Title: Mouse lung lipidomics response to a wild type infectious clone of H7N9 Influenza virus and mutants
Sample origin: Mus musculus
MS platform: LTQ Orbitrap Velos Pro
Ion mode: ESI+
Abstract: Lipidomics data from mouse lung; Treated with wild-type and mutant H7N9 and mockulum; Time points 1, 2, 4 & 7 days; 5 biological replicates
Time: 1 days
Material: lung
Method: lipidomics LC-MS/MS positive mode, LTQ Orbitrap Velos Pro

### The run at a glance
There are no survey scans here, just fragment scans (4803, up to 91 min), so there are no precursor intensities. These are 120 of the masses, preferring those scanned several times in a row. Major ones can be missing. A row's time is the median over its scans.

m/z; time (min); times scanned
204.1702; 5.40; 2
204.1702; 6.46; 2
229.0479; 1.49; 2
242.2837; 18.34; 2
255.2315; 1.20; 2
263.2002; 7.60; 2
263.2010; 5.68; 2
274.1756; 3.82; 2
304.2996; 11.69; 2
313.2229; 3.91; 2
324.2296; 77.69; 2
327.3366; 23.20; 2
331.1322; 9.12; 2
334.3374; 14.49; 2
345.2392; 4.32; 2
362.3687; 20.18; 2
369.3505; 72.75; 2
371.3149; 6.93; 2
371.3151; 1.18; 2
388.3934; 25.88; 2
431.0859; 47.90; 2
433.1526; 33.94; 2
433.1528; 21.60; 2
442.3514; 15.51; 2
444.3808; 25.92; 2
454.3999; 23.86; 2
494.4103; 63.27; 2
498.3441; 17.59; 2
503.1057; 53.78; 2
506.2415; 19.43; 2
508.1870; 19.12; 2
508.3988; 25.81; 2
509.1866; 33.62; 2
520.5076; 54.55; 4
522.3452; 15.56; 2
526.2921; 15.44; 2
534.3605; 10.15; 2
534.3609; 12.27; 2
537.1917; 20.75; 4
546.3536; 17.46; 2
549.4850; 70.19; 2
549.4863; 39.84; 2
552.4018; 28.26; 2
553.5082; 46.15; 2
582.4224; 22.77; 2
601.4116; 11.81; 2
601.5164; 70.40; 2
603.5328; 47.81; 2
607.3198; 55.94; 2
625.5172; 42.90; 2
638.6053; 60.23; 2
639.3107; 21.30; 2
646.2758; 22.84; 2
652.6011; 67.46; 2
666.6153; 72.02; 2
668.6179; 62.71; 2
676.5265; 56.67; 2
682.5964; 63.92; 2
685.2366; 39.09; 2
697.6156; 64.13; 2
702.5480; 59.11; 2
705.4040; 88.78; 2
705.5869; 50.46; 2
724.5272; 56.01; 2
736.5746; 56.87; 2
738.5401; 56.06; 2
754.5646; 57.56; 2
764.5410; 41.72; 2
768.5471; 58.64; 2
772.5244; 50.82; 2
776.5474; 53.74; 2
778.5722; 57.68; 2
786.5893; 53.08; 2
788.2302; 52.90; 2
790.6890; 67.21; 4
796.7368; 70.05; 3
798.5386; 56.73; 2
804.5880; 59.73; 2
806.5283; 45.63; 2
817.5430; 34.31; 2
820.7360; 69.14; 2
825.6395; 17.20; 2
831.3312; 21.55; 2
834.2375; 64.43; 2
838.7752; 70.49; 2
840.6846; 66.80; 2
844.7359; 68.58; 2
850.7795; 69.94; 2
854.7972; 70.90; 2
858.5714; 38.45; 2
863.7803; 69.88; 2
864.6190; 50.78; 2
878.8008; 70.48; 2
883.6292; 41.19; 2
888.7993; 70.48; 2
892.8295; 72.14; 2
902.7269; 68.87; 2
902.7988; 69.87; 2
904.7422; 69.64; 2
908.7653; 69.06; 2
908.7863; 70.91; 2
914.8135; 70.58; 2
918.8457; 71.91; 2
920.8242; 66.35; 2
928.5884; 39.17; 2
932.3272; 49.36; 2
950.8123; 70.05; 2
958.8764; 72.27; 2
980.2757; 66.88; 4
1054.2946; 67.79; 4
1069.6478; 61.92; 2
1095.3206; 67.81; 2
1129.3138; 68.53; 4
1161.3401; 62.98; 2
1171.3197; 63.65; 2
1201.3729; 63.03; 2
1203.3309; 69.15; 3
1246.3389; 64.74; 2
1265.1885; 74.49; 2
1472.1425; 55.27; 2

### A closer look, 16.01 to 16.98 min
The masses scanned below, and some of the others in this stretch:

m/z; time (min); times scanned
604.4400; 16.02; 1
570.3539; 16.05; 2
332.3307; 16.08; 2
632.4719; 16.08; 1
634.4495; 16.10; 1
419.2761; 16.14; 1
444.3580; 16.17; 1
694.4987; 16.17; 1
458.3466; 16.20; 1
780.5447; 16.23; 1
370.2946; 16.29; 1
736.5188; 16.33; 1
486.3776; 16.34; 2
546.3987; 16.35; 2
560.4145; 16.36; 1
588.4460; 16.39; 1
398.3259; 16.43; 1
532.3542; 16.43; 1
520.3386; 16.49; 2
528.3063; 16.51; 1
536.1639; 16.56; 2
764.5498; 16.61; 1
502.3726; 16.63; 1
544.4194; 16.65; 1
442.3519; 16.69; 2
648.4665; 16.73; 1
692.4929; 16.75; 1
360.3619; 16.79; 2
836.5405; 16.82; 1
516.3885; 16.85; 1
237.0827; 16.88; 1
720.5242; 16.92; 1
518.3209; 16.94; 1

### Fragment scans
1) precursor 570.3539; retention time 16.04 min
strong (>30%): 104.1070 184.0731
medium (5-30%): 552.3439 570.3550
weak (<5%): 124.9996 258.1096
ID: Fragments are those of a lysophosphatidylcholine. Mass fits LPC 22:5, C30H52NO7P, as [M+H]+.
Peaks: 104.1070: C5H14NO+ | 184.0731: C5H15NO4P+ | 552.3439: C30H51NO6P+ | 570.3550: precursor

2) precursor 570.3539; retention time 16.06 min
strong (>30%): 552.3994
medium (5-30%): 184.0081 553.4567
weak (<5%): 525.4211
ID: Composition C30H53NO7P+; not identified further. A better scan would help confirm this. Some main peaks are unassigned, so the spectrum may be mixed.

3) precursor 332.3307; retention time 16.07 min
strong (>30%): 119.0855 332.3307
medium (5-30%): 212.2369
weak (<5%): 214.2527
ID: [M]+ of C23H42N; a weak lead is dodecyl-[(4-ethylphenyl)methyl]-dimethylazanium, CCCCCCCCCCCC[N+](C)(C)Cc1ccc(CC)cc1 or something close to it. (p = 0.52). Class: Benzene and substituted derivatives.
Candidates for C23H42N [M]+, with the chance of each: dodecyl-[(4-ethylphenyl)methyl]-dimethylazanium, CCCCCCCCCCCC[N+](C)(C)Cc1ccc(CC)cc1: 42% | none of these: 58%
Peaks: 119.0855: C9H11+ | 212.2369: C14H30N+ | 214.2527: C14H32N+ | 332.3307: precursor

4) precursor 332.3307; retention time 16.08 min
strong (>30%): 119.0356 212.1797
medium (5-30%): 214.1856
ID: Composition C23H42N+; not identified further. A better scan would help confirm this. Some main peaks are unassigned, so the spectrum may be mixed.

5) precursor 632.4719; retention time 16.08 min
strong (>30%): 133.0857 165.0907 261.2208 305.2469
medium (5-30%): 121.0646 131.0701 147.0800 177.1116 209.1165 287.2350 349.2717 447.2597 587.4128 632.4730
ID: C34H66NO9+; most likely C34H62O9 as [M+NH4]+. No structure assigned. (p = 0.84).
Candidates for C34H62O9 [M+NH4]+, with the chance of each: CCCCCCCCCCc1ccc(OCCOCCOCCOCCOCCOCCOCCOCCOCC)cc1 (in silico): 8% | CC(C)(C)CC(C)(C)CC(C)(C)c1ccc(OCCOCCOCCOCCOCCOCCOCCOCCO)cc1 (in silico): 3% | none of these: 89%
Peaks: 121.0646: C8H9O+ | 131.0701: C6H11O3+ | 147.0800: C10H11O+ | 165.0907: C10H13O2+ | 209.1165: C12H17O3+ | 261.2208: C18H29O+ | 305.2469: C20H33O2+ | 447.2597: C22H39O9+ | 587.4128: C32H59O9+ | 632.4730: precursor

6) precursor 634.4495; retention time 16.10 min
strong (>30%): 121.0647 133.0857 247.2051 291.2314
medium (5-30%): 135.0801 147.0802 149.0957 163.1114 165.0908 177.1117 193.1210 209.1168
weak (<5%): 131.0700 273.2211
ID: [M+NH4]+ of C33H60O10: Nonoxynol-9, CCCCCCCCCc1ccc(OCCOCCOCCOCCOCCOCCOCCOCCOCCO)cc1, or an isomer much like it. (p = 0.95). Class: Phenol ethers.
Candidates for C33H60O10 [M+NH4]+, with the chance of each: Nonoxynol-9, CCCCCCCCCc1ccc(OCCOCCOCCOCCOCCOCCOCCOCCOCCO)cc1: 26% | CCC(C)CCC(CC)c1ccc(OCCOCCOCCOCCOCCOCCOCCOCCOCCO)cc1: 7% | CCC(C)CC(C)(CC)c1ccc(OCCOCCOCCOCCOCCOCCOCCOCCOCCO)cc1: 6% | CCCCCCC(C)(C)c1ccc(OCCOCCOCCOCCOCCOCCOCCOCCOCCO)cc1: 5% | none of these: 56%
Peaks: 121.0647: C8H9O+ | 131.0700: C6H11O3+ | 133.0857: C6H13O3+ | 135.0801: C9H11O+ | 147.0802: C10H11O+ | 149.0957: C10H13O+ | 163.1114: C11H15O+ | 165.0908: C10H13O2+ | 177.1117: C8H17O4+ | 209.1168: C12H17O3+ | 247.2051: C17H27O+ | 273.2211: C19H29O+ | 291.2314: C19H31O2+

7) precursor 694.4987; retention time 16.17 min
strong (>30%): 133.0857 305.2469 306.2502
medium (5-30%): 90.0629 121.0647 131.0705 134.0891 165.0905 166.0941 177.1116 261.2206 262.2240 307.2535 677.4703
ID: By mass alone: 133.0857 C6H13O3+, 131.0705 C6H11O3+, 121.0647 C8H9O+. Often a marker: 133.0857 (polyethylene glycol unit); isomers are possible.

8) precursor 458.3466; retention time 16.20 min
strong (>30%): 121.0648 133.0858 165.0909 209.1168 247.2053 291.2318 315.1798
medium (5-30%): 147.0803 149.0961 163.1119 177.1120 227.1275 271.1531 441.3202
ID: [M+NH4]+ of C25H44O6; a weak lead is CCCCCCC(C)(C)c1ccc(OCCOCCOCCOCCOCCO)cc1 or something close to it. (p = 0.52). Class: Benzene and substituted derivatives.
Candidates for C25H44O6 [M+NH4]+, with the chance of each: CCCCCCC(C)(C)c1ccc(OCCOCCOCCOCCOCCO)cc1: 31% | CCCCCCCCCc1ccc(OCCOCCOCCOCCOCCO)cc1: 11% | CCCCCC(C)(CC)c1ccc(OCCOCCOCCOCCOCCO)cc1: 4% | CCC(C)CCC(CC)c1ccc(OCCOCCOCCOCCOCCO)cc1: 4% | none of these: 50%
Peaks: 121.0648: C8H9O+ | 147.0803: C10H11O+ | 149.0961: C10H13O+ | 163.1119: C11H15O+ | 165.0909: C10H13O2+ | 209.1168: C12H17O3+ | 227.1275: C12H19O4+ | 247.2053: C17H27O+ | 271.1531: C14H23O5+ | 315.1798: C16H27O6+ | 441.3202: C25H45O6+

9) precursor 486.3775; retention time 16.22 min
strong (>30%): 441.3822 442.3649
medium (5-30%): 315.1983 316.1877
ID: Composition C27H52NO6+; not identified further. A better scan would help confirm this. (p = 0.95)

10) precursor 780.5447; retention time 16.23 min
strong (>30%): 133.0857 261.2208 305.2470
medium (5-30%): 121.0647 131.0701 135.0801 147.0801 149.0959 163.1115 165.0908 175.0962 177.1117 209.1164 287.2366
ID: C40H78NO13+; most likely C40H74O13 as [M+NH4]+. No structure assigned. (p = 0.92). Class: Phenol ethers.
Candidates for C40H74O13 [M+NH4]+, with the chance of each: CCCCCCCCCCc1ccc(OCCOCCOCCOCCOCCOCCOCCOCCOCCOCCOCCOCCO)cc1 (in silico): 21% | CCCCCCCCCc1cc(C)ccc1OCCOCCOCCOCCOCCOCCOCCOCCOCCOCCOCCOCCO: 3% | none of these: 76%
Peaks: 121.0647: C8H9O+ | 131.0701: C6H11O3+ | 133.0857: C6H13O3+ | 135.0801: C9H11O+ | 147.0801: C10H11O+ | 149.0959: C10H13O+ | 163.1115: C11H15O+ | 165.0908: C10H13O2+ | 175.0962: C8H15O4+ | 177.1117: C8H17O4+ | 209.1164: C12H17O3+ | 261.2208: C18H29O+ | 287.2366: C20H31O+ | 305.2470: C20H33O2+

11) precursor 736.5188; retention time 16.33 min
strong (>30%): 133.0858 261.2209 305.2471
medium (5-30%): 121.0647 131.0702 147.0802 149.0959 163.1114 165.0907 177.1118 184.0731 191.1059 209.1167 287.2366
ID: C38H74NO12+; most likely C38H70O12 as [M+NH4]+. No structure assigned. (p = 0.86).
Candidates for C38H70O12 [M+NH4]+, with the chance of each: CCCCCCCCCCc1ccc(OCCOCCOCCOCCOCCOCCOCCOCCOCCOCCOCCO)cc1 (in silico): 21% | none of these: 79%
Peaks: 121.0647: C8H9O+ | 131.0702: C6H11O3+ | 133.0858: C6H13O3+ | 147.0802: C10H11O+ | 149.0959: C10H13O+ | 163.1114: C11H15O+ | 165.0907: C10H13O2+ | 177.1118: C8H17O4+ | 191.1059: C12H15O2+ | 209.1167: C12H17O3+ | 261.2209: C18H29O+ | 287.2366: C20H31O+ | 305.2471: C20H33O2+

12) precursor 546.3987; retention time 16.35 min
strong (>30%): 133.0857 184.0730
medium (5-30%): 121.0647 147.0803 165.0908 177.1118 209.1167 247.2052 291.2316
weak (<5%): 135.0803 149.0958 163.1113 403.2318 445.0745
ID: By mass alone: 133.0857 C6H13O3+, 121.0647 C8H9O+. Often a marker: 133.0857 (polyethylene glycol unit); isomers are possible.

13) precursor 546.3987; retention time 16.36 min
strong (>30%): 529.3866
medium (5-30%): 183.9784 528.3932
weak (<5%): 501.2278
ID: Composition C29H56NO8+; not identified further. A better scan would help confirm this. Some main peaks are unassigned, so the spectrum may be mixed.

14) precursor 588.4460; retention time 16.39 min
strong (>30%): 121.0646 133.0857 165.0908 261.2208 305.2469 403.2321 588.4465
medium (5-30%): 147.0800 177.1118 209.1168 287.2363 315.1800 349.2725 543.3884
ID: C32H62NO8+; most likely C32H58O8 as [M+NH4]+. No structure assigned. (p = 0.91).
Peaks: 121.0646: C8H9O+ | 147.0800: C10H11O+ | 165.0908: C10H13O2+ | 209.1168: C12H17O3+ | 261.2208: C18H29O+ | 287.2363: C20H31O+ | 305.2469: C20H33O2+ | 315.1800: C16H27O6+ | 403.2321: C20H35O8+ | 543.3884: C30H55O8+ | 588.4465: precursor

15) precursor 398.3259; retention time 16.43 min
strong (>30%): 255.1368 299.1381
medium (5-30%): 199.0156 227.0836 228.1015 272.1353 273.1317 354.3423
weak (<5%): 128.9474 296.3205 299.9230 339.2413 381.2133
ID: Composition C23H44NO4+; not identified further. A better scan would help confirm this. Some main peaks are unassigned, so the spectrum may be mixed.

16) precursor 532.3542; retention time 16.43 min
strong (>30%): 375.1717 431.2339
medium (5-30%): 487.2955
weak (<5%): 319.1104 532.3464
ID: Tentative formulas, best first: C31H51NO4P+ 0.29.

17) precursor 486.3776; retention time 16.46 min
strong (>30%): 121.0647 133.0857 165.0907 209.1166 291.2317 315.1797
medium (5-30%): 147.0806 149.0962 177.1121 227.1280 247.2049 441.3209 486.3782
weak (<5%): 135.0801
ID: C27H52NO6+; most likely C27H48O6 as [M+NH4]+. No structure assigned. (p = 0.97). Class: Benzene and substituted derivatives.
Peaks: 121.0647: C8H9O+ | 147.0806: C10H11O+ | 149.0962: C10H13O+ | 165.0907: C10H13O2+ | 209.1166: C12H17O3+ | 227.1280: C12H19O4+ | 247.2049: C17H27O+ | 315.1797: C16H27O6+ | 441.3209: C25H45O6+ | 486.3782: precursor

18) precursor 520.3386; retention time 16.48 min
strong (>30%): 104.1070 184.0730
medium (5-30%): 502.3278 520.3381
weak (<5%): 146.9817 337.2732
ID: C26H51NO7P+; most likely C26H50NO7P as [M+H]+. No structure assigned. (p = 0.97). Class: Glycerophospholipids.
Peaks: 104.1070: C5H14NO+ | 184.0730: C5H15NO4P+ | 502.3278: C26H49NO6P+ | 520.3381: precursor

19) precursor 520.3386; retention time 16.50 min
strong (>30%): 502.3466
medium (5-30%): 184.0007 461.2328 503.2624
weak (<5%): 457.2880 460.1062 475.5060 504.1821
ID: Ion formula probably C26H51NO7P+. Some main peaks are unassigned, so the spectrum may be mixed.

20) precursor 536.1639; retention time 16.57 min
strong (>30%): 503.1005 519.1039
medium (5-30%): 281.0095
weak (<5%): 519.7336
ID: Reads as siloxane background ion. A better scan would help confirm this. (p = 0.93)

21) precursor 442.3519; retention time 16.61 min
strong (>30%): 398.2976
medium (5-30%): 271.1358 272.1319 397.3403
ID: Composition C25H48NO5+; not identified further. A better scan would help confirm this. Some main peaks are unassigned, so the spectrum may be mixed.

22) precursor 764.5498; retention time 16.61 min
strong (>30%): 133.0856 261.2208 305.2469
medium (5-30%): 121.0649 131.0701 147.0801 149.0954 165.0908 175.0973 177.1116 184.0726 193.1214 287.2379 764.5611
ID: C40H78NO12+; most likely C40H74O12 as [M+NH4]+. No structure assigned. (p = 0.89). Class: Phenol ethers.
Peaks: 121.0649: C8H9O+ | 131.0701: C6H11O3+ | 133.0856: C6H13O3+ | 147.0801: C10H11O+ | 149.0954: C10H13O+ | 165.0908: C10H13O2+ | 175.0973: C8H15O4+ | 177.1116: C8H17O4+ | 193.1214: C12H17O2+ | 261.2208: C18H29O+ | 287.2379: C20H31O+ | 305.2469: C20H33O2+

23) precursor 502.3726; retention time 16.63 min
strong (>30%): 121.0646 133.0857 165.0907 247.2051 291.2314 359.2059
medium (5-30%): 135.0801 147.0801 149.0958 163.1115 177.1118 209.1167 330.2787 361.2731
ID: [M+NH4]+ of C27H48O7; a weak lead is CCCCCCCCCc1ccc(OCCOCCOCCOCCOCCOCCO)cc1 or something close to it. (p = 0.51). Class: Benzene and substituted derivatives.
Candidates for C27H48O7 [M+NH4]+, with the chance of each: CCCCCCCCCc1ccc(OCCOCCOCCOCCOCCOCCO)cc1: 20% | CCCCCCC(C)(C)c1ccc(OCCOCCOCCOCCOCCOCCO)cc1: 20% | CCC(C)CCC(CC)c1ccc(OCCOCCOCCOCCOCCOCCO)cc1: 4% | none of these: 56%
Peaks: 121.0646: C8H9O+ | 135.0801: C9H11O+ | 147.0801: C10H11O+ | 149.0958: C10H13O+ | 163.1115: C11H15O+ | 165.0907: C10H13O2+ | 209.1167: C12H17O3+ | 247.2051: C17H27O+ | 359.2059: C18H31O7+

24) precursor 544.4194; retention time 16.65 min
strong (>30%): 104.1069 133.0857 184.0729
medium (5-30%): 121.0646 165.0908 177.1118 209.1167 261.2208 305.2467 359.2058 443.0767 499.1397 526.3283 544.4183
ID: By mass alone: 133.0857 C6H13O3+, 121.0646 C8H9O+, 104.1069 C5H14NO+. Often a marker: 133.0857 (polyethylene glycol unit), 104.1069 (choline); isomers are possible.

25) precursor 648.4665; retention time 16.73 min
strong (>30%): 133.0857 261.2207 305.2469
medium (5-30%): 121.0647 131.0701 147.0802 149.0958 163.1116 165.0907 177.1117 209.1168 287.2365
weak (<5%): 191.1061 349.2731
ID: C34H66NO10+; most likely C34H62O10 as [M+NH4]+. No structure assigned. (p = 0.96).
Candidates for C34H62O10 [M+NH4]+, with the chance of each: CCCCCCCCCCc1ccc(OCCOCCOCCOCCOCCOCCOCCOCCOCCO)cc1 (in silico): 15% | none of these: 85%
Peaks: 121.0647: C8H9O+ | 131.0701: C6H11O3+ | 147.0802: C10H11O+ | 149.0958: C10H13O+ | 163.1116: C11H15O+ | 165.0907: C10H13O2+ | 191.1061: C12H15O2+ | 209.1168: C12H17O3+ | 261.2207: C18H29O+ | 287.2365: C20H31O+ | 305.2469: C20H33O2+

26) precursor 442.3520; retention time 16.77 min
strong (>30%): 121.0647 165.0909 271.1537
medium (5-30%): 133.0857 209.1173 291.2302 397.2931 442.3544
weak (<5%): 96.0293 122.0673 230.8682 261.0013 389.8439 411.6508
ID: C25H48NO5+; most likely C25H44O5 as [M+NH4]+. No structure assigned. (p = 0.91).
Peaks: 121.0647: C8H9O+ | 165.0909: C10H13O2+ | 209.1173: C12H17O3+ | 271.1537: C14H23O5+ | 397.2931: C23H41O5+ | 442.3544: precursor

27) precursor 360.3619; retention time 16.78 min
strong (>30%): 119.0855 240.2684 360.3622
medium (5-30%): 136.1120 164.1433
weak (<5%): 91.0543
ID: Composition C25H46N+; not identified further. (p = 1.00). Class: Benzene and substituted derivatives.
Peaks: 119.0855: C9H11+ | 136.1120: C9H14N+ | 164.1433: C11H18N+ | 240.2684: C16H34N+ | 360.3622: precursor

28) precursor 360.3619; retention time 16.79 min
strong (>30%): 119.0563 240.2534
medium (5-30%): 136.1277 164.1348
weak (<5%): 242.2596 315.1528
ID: Composition C25H46N+; not identified further. A better scan would help confirm this. Some main peaks are unassigned, so the spectrum may be mixed.

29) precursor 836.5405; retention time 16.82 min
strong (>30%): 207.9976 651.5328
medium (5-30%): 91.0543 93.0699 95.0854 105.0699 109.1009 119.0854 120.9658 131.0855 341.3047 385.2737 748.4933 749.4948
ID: Level 3: PS 40:6 | C46H78NO10P | [M+H]+.
Peaks: 91.0543: C7H7+ | 93.0699: C7H9+ | 95.0854: C7H11+ | 105.0699: C8H9+ | 109.1009: C8H13+ | 119.0854: C9H11+ | 131.0855: C10H11+ | 341.3047: C21H41O3+ | 385.2737: C25H37O3+ | 748.4933: C42H71NO8P+

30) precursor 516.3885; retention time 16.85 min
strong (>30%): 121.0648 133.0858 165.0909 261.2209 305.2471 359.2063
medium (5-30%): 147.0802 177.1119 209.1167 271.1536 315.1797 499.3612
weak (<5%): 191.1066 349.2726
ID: C28H54NO7+; most likely C28H50O7 as [M+NH4]+. No structure assigned. (p = 0.97).
Peaks: 121.0648: C8H9O+ | 147.0802: C10H11O+ | 165.0909: C10H13O2+ | 209.1167: C12H17O3+ | 261.2209: C18H29O+ | 271.1536: C14H23O5+ | 315.1797: C16H27O6+ | 359.2063: C18H31O7+ | 499.3612: C28H51O7+

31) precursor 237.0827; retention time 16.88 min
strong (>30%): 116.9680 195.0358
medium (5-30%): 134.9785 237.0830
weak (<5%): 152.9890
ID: Reads as inorganic or metal-containing ion. (p = 0.93)

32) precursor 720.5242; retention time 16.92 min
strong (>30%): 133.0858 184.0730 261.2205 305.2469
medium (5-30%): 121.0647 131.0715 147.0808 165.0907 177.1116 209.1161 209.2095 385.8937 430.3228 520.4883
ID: By mass alone: 133.0858 C6H13O3+, 121.0647 C8H9O+. Often a marker: 133.0858 (polyethylene glycol unit); isomers are possible.

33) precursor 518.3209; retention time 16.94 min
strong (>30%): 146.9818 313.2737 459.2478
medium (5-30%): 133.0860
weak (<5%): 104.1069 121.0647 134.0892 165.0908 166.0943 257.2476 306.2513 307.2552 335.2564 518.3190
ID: C24H50NNaO7P+; most likely C24H50NO7P as [M+Na]+. No structure assigned. (p = 0.98). Class: Glycerophospholipids.
Peaks: 121.0647: C8H9O+ | 146.9818: C2H5NaO4P+ | 165.0908: C10H13O2+ | 313.2737: C19H37O3+ | 459.2478: C21H41NaO7P+ | 518.3190: precursor

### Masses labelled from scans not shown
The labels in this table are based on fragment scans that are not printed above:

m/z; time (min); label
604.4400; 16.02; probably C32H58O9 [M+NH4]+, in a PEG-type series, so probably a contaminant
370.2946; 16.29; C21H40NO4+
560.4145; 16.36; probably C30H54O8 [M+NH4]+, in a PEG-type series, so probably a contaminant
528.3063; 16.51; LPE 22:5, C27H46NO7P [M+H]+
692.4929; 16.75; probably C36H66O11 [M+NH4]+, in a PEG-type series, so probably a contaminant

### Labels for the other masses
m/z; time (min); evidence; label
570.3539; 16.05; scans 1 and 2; LPC 22:5, C30H52NO7P [M+H]+
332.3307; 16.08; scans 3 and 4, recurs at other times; tentatively dodecyl-[(4-ethylphenyl)methyl]-dimethylazanium or an isomer, C23H42N [M]+, usually a lab contaminant (perhaps background, or a peak's tail)
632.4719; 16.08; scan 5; probably C34H62O9 [M+NH4]+
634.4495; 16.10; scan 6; Nonoxynol-9 or an isomer, C33H60O10 [M+NH4]+, usually a lab contaminant
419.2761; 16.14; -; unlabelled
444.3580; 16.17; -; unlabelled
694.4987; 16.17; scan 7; unlabelled
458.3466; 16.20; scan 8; tentatively CCCCCCC(C)(C)c1ccc(OCCOCCOCCOCCOCCO)cc1 or an isomer, C25H44O6 [M+NH4]+, usually a lab contaminant
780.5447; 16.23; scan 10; probably C40H74O13 [M+NH4]+, in a PEG-type series, so probably a contaminant
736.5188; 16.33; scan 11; probably C38H70O12 [M+NH4]+, in a PEG-type series, so probably a contaminant
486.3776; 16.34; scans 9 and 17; probably C27H48O6 [M+NH4]+, in a PEG-type series, so probably a contaminant
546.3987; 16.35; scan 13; probably C29H56NO8+ (the spectrum may be mixed), in a PEG-type series, so probably a contaminant
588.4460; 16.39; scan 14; probably C32H58O8 [M+NH4]+, in a PEG-type series, so probably a contaminant
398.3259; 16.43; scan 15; probably C23H44NO4+ (the spectrum may be mixed), in a PEG-type series, so probably a contaminant
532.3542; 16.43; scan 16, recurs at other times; unlabelled (perhaps background, or a peak's tail)
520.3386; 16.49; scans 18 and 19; probably C26H50NO7P [M+H]+
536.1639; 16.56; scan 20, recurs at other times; probably a siloxane background ion (perhaps background, or a peak's tail)
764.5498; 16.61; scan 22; probably C40H74O12 [M+NH4]+
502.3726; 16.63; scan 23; tentatively CCCCCCCCCc1ccc(OCCOCCOCCOCCOCCOCCO)cc1 or an isomer, C27H48O7 [M+NH4]+, usually a lab contaminant
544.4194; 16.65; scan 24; unlabelled
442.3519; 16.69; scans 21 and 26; probably C25H44O5 [M+NH4]+, in a PEG-type series, so probably a contaminant
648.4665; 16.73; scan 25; probably C34H62O10 [M+NH4]+, in a PEG-type series, so probably a contaminant
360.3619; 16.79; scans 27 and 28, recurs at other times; C25H46N+ (perhaps background, or a peak's tail)
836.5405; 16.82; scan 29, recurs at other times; PS 40:6, C46H78NO10P [M+H]+ (perhaps background, or a peak's tail)
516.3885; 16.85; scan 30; probably C28H50O7 [M+NH4]+
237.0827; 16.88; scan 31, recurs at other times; probably an inorganic or metal-containing ion (perhaps background, or a peak's tail)
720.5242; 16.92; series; probably a PEG-type polymer or detergent, one of a series 44.026 Da apart in neutral mass
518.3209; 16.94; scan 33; probably C24H50NO7P [M+Na]+